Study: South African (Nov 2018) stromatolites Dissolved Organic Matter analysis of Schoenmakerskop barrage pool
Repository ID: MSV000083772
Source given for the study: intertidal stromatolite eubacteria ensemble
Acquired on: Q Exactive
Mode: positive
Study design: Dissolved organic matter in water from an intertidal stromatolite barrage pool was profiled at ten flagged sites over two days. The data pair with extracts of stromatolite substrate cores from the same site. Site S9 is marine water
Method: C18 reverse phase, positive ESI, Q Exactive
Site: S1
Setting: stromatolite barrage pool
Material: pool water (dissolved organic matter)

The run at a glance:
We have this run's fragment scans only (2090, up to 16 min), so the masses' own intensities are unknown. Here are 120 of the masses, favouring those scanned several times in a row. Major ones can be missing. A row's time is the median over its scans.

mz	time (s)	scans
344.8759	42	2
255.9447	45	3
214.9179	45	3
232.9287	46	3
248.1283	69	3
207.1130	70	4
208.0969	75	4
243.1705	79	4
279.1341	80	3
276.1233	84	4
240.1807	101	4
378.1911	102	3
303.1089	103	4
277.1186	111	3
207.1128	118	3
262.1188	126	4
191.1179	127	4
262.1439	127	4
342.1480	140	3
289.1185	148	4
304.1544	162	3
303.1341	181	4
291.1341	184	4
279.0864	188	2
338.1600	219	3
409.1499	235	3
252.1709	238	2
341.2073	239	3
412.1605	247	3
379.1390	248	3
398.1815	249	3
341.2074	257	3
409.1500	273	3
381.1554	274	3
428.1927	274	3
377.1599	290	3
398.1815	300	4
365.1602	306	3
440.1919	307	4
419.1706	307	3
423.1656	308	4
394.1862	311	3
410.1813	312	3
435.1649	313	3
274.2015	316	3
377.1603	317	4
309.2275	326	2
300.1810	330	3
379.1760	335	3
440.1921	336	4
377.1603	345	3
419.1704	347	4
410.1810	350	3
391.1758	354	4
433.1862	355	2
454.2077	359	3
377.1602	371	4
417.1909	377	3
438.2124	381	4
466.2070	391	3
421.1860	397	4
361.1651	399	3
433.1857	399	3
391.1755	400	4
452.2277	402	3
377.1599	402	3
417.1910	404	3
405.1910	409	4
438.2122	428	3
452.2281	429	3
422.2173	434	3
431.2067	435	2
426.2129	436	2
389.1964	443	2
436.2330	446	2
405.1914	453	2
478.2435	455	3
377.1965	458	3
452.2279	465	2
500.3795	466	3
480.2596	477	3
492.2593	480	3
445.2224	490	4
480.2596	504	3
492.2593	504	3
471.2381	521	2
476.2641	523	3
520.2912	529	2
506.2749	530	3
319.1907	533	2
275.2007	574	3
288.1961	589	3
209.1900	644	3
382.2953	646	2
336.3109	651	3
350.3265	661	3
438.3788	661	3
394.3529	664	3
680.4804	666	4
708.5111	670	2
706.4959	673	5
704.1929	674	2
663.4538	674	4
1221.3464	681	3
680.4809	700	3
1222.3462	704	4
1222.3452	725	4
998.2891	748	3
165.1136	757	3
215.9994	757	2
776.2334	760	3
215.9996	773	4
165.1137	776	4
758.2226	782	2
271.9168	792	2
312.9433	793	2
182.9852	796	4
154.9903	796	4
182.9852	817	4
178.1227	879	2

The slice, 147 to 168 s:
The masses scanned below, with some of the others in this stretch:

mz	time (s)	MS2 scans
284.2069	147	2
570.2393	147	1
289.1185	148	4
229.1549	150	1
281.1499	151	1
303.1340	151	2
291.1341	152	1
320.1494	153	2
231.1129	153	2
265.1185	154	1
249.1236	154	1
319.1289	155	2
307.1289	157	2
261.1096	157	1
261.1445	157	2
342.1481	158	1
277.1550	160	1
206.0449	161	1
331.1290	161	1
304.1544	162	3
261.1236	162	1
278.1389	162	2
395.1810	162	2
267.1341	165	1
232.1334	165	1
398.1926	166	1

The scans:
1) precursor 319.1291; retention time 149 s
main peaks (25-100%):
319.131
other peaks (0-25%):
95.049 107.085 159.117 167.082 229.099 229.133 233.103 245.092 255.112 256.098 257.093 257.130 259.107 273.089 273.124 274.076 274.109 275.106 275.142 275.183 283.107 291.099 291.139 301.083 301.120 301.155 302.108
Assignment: Neutral losses: CH2O2 to 273.124, C2H4O2 to 259.107, CH2O2 + H2O to 255.112. By mass alone: 167.082 C8H11N2O2+, 159.117 C12H15+, 107.085 C8H11+, 95.049 C6H7O+.

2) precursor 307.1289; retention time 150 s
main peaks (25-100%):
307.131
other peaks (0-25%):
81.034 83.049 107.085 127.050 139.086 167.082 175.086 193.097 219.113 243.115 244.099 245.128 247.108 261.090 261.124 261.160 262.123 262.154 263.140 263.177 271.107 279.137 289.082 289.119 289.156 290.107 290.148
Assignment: Tentative formulas, best first: C15H19N2O5+ 0.95. Top candidate: [M+H]+ of C15H18N2O5. Assuming C15H19N2O5+: fragment formulas: 289.119 C15H17N2O4+, 271.107 C15H15N2O3+, 263.140 C14H19N2O3+, 261.124 C14H17N2O3+, 247.108 C13H15N2O3+, 245.128 C14H17N2O2+, 219.113 C12H15N2O2+, 193.097 C10H13N2O2+, 175.086 C10H11N2O+, 167.082 C8H11N2O2+, 139.086 C7H11N2O+, 127.050 C5H7N2O2+, 107.085 C8H11+, 83.049 C5H7O+, 81.034 C5H5O+. Neutral losses: H2O to 289.119, 2 H2O to 271.107, CO2 to 263.140, CH2O2 to 261.124.

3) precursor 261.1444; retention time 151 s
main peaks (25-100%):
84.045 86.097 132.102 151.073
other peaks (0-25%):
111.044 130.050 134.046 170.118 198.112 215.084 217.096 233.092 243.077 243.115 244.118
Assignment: Ion C11H21N2O5+, likely [M+H]+ of C11H20N2O5; structure open. (p = 0.98). Likely class: Carboxylic acids and derivatives.
Fragment ions: 244.118 C11H18NO5+ (NH3 lost); 198.112 C10H16NO3+ (CH5NO2 lost); 132.102 C6H14NO2+; 130.050 C5H8NO3+; 86.097 C5H12N+; 84.045 C4H6NO+

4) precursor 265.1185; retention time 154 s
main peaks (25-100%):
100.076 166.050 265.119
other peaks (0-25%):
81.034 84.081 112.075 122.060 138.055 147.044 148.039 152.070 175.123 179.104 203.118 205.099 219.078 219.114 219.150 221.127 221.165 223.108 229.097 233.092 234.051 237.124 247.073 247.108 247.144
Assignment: Composition C13H17N2O4+; not identified further. (p = 0.99).
Fragment ions: 265.119 C13H17N2O4+ (precursor); 247.108 C13H15N2O3+ (H2O lost); 229.097 C13H13N2O2+ (2 H2O lost); 203.118 C12H15N2O+ (CH2O3 lost); 166.050 C8H8NO3+ (C5H9NO lost); 148.039 C8H6NO2+; 147.044 C9H7O2+; 138.055 C7H8NO2+; 122.060 C7H8NO+; 112.075 C6H10NO+; 100.076 C5H10NO+

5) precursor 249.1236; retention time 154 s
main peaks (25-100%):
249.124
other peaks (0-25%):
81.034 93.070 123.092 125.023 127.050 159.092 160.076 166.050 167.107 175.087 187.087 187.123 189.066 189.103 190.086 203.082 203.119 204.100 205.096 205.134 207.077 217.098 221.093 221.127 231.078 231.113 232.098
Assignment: Composition C13H17N2O3+; not identified further. (p = 0.98).
Fragment ions: 249.124 C13H17N2O3+ (precursor); 231.113 C13H15N2O2+ (H2O lost); 221.093 C11H13N2O3+ (C2H4 lost); 217.098 C12H13N2O2+ (CH4O lost); 207.077 C10H11N2O3+ (C3H6 lost); 205.134 C12H17N2O+ (CO2 lost); 205.096 C11H13N2O2+ (C2H4O lost); 203.082 C11H11N2O2+ (C2H6O lost); 190.086 C11H12NO2+ (C2H5NO lost); 189.066 C10H9N2O2+ (C3H8O lost); 187.123 C12H15N2+ (CH2O3 lost); 187.087 C11H11N2O+ (C2H6O2 lost); 175.087 C10H11N2O+ (C3H6O2 lost); 167.107 C10H15O2+ (C3H2N2O lost); 166.050 C8H8NO3+ (C5H9N lost); 160.076 C10H10NO+ (C3H7NO2 lost); 159.092 C10H11N2+ (C3H6O3 lost); 127.050 C5H7N2O2+; 125.023 C6H5O3+; 123.092 C7H11N2+; 93.070 C7H9+; 81.034 C5H5O+

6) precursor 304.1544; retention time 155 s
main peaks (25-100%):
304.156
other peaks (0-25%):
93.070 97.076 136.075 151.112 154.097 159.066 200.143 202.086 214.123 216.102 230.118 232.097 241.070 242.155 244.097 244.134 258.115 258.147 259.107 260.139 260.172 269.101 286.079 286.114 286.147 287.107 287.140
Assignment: By mass alone: 154.097 C7H12N3O+, 151.112 C10H15O+, 97.076 C5H9N2+.

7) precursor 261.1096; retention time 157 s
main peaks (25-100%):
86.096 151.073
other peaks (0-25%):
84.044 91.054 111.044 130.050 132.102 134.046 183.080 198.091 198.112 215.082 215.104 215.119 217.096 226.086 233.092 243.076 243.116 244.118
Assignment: By mass alone: 132.102 C6H14NO2+, 130.050 C5H8NO3+, 86.096 C5H12N+, 84.044 C4H6NO+. Commonly read as 86.096 (leucine or isoleucine immonium), though other structures fit.

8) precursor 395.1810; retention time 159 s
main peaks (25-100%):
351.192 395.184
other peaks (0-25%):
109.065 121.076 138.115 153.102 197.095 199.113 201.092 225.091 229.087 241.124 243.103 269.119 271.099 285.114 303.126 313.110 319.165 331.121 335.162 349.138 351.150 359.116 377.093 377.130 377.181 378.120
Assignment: Neutral losses: CO2 to 351.192. By mass alone: 153.102 C8H13N2O+, 121.076 C7H9N2+.

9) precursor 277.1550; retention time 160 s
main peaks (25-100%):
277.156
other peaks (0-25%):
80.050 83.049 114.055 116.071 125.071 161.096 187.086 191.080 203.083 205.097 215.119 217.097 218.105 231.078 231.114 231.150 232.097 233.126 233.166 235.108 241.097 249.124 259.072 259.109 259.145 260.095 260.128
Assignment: Best ion formula, uncertain: C15H21N2O3+. Another ion of the same compound would help confirm this. (p = 0.66).
Fragment ions: 277.156 C15H21N2O3+ (precursor); 260.128 C15H18NO3+ (NH3 lost); 259.145 C15H19N2O2+ (H2O lost); 249.124 C13H17N2O3+ (C2H4 lost); 235.108 C12H15N2O3+ (C3H6 lost); 233.166 C14H21N2O+ (CO2 lost); 232.097 C13H14NO3+ (C2H7N lost); 231.150 C14H19N2O+ (CH2O2 lost); 231.114 C13H15N2O2+ (C2H6O lost); 218.105 C12H14N2O2+•; 217.097 C12H13N2O2+ (C3H8O lost); 215.119 C13H15N2O+ (C2H6O2 lost); 205.097 C11H13N2O2+ (C4H8O lost); 187.086 C11H11N2O+ (C4H10O2 lost); 161.096 C11H13O+; 125.071 C6H9N2O+; 116.071 C5H10NO2+; 114.055 C5H8NO2+; 83.049 C5H7O+; 80.050 C5H6N+

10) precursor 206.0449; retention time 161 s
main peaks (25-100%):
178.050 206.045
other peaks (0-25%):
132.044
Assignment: Ion C10H8NO4+, likely [M+H]+ of C10H7NO4; structure open. (p = 0.99). Likely class: Quinolines and derivatives.
Candidates for C10H7NO4 [M+H]+, with the chance of each: xanthurenic acid, O=C(O)c1cc(O)c2cccc(O)c2n1 (0.26); 6-hydroxykynurenic acid, O=C(O)c1cc(=O)c2cc(O)ccc2[nH]1 (0.05); something else (0.69)
Fragment ions: 206.045 C10H8NO4+ (precursor); 178.050 C9H8NO3+ (CO lost); 132.044 C8H6NO+ (C2H2O3 lost)

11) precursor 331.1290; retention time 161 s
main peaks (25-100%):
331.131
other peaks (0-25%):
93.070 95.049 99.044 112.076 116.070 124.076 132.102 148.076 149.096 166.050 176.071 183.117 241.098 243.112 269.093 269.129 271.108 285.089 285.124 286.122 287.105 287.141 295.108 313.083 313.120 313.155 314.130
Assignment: Composition C17H19N2O5+; not identified further.

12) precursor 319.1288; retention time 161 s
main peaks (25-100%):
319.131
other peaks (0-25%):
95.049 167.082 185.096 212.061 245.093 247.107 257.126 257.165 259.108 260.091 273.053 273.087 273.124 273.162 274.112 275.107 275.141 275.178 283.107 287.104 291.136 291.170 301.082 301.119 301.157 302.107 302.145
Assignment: Neutral losses: H2O to 301.119, CH2O2 to 273.124, C2H6O to 273.087, C2H4O2 to 259.108. By mass alone: 167.082 C8H11N2O2+, 95.049 C6H7O+.

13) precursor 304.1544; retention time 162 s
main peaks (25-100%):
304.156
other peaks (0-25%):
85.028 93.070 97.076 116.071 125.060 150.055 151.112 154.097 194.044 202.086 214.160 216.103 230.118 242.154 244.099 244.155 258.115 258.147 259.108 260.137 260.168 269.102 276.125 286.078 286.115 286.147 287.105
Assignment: By mass alone: 154.097 C7H12N3O+, 151.112 C10H15O+, 125.060 C7H9O2+, 116.071 C5H10NO2+, 97.076 C5H9N2+, 93.070 C7H9+, 85.028 C4H5O2+.

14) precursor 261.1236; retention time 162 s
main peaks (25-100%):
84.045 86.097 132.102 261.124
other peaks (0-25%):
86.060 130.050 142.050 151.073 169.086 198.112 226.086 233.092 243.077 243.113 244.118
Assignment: Composition C14H17N2O3+; not identified further. (p = 0.99).
Fragment ions: 261.124 C14H17N2O3+ (precursor); 130.050 C5H8NO3+; 86.097 C5H12N+; 84.045 C4H6NO+

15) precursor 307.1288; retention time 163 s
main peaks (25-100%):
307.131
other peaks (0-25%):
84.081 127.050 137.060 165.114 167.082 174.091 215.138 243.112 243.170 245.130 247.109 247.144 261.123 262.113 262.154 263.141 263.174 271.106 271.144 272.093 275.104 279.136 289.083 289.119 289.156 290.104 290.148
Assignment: Neutral losses: H2O to 289.119, 2 H2O to 271.106, CH2O2 to 261.123, CH2O2 + H2O to 243.112. By mass alone: 167.082 C8H11N2O2+, 165.114 C8H13N4+, 137.060 C8H9O2+, 127.050 C5H7N2O2+, 84.081 C5H10N+. Commonly read as 84.081 (lysine or pipecolate immonium), though other structures fit.

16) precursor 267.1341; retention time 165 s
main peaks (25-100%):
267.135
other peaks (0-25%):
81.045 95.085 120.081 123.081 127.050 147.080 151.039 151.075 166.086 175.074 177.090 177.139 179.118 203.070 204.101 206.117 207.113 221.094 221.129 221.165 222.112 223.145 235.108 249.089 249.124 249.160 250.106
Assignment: Ion C13H19N2O4+, likely [M+H]+ of C13H18N2O4; structure open. (p = 0.72).
Fragment ions: 267.135 C13H19N2O4+ (precursor); 249.124 C13H17N2O3+ (H2O lost); 235.108 C12H15N2O3+ (CH4O lost); 223.145 C12H19N2O2+ (CO2 lost); 222.112 C12H16NO3+ (CH3NO lost); 221.129 C12H17N2O2+ (CH2O2 lost); 207.113 C11H15N2O2+ (C2H4O2 lost); 206.117 C12H16NO2+ (CH3NO2 lost); 204.101 C12H14NO2+ (CH5NO2 lost); 203.070 C12H11O3+; 179.118 C10H15N2O+ (C3H4O3 lost); 177.139 C11H17N2+ (C2H2O4 lost); 177.090 C11H13O2+ (C2H6N2O2 lost); 166.086 C9H12NO2+; 151.075 C9H11O2+; 151.039 C8H7O3+; 147.080 C10H11O+; 127.050 C5H7N2O2+; 123.081 C8H11O+; 120.081 C8H10N+; 95.085 C7H11+; 81.045 C4H5N2+

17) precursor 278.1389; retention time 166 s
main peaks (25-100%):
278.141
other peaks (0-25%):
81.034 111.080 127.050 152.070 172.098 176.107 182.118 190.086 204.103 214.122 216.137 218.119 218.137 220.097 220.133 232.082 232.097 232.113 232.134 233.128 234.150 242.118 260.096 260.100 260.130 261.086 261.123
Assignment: Neutral losses: 2 H2O to 242.118, CH2O2 to 232.134, C2H6O to 232.097, CH2O2 + H2O to 214.122. By mass alone: 152.070 C8H10NO2+, 127.050 C5H7N2O2+, 111.080 C7H11O+, 81.034 C5H5O+.

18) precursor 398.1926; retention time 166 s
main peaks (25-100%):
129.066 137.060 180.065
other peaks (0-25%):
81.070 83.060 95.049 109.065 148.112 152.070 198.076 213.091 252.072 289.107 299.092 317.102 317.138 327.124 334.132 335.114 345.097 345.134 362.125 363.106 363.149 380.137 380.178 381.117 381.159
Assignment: Tentative formulas, best first: C18H28N3O7+ 0.34. By mass alone: 129.066 C5H9N2O2+, 83.060 C4H7N2+.

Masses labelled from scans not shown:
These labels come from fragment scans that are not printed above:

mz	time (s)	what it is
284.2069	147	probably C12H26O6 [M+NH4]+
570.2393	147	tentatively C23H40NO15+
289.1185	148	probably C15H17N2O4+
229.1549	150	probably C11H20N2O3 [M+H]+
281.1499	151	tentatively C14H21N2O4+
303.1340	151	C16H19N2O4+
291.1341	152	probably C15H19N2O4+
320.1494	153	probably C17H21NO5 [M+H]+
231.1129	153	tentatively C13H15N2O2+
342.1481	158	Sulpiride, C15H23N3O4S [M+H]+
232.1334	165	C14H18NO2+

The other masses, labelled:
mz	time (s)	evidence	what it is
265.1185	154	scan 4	C13H17N2O4+
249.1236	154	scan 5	C13H17N2O3+
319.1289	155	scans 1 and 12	unknown
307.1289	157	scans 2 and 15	unknown
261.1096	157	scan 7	unknown
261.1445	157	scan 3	probably C11H20N2O5 [M+H]+
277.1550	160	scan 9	tentatively C15H21N2O3+
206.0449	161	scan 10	probably C10H7NO4 [M+H]+
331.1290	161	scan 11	probably C17H19N2O5+
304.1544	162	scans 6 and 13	unknown
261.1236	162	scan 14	C14H17N2O3+
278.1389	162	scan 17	unknown
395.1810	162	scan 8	unknown
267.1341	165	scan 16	probably C13H18N2O4 [M+H]+
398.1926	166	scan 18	unknown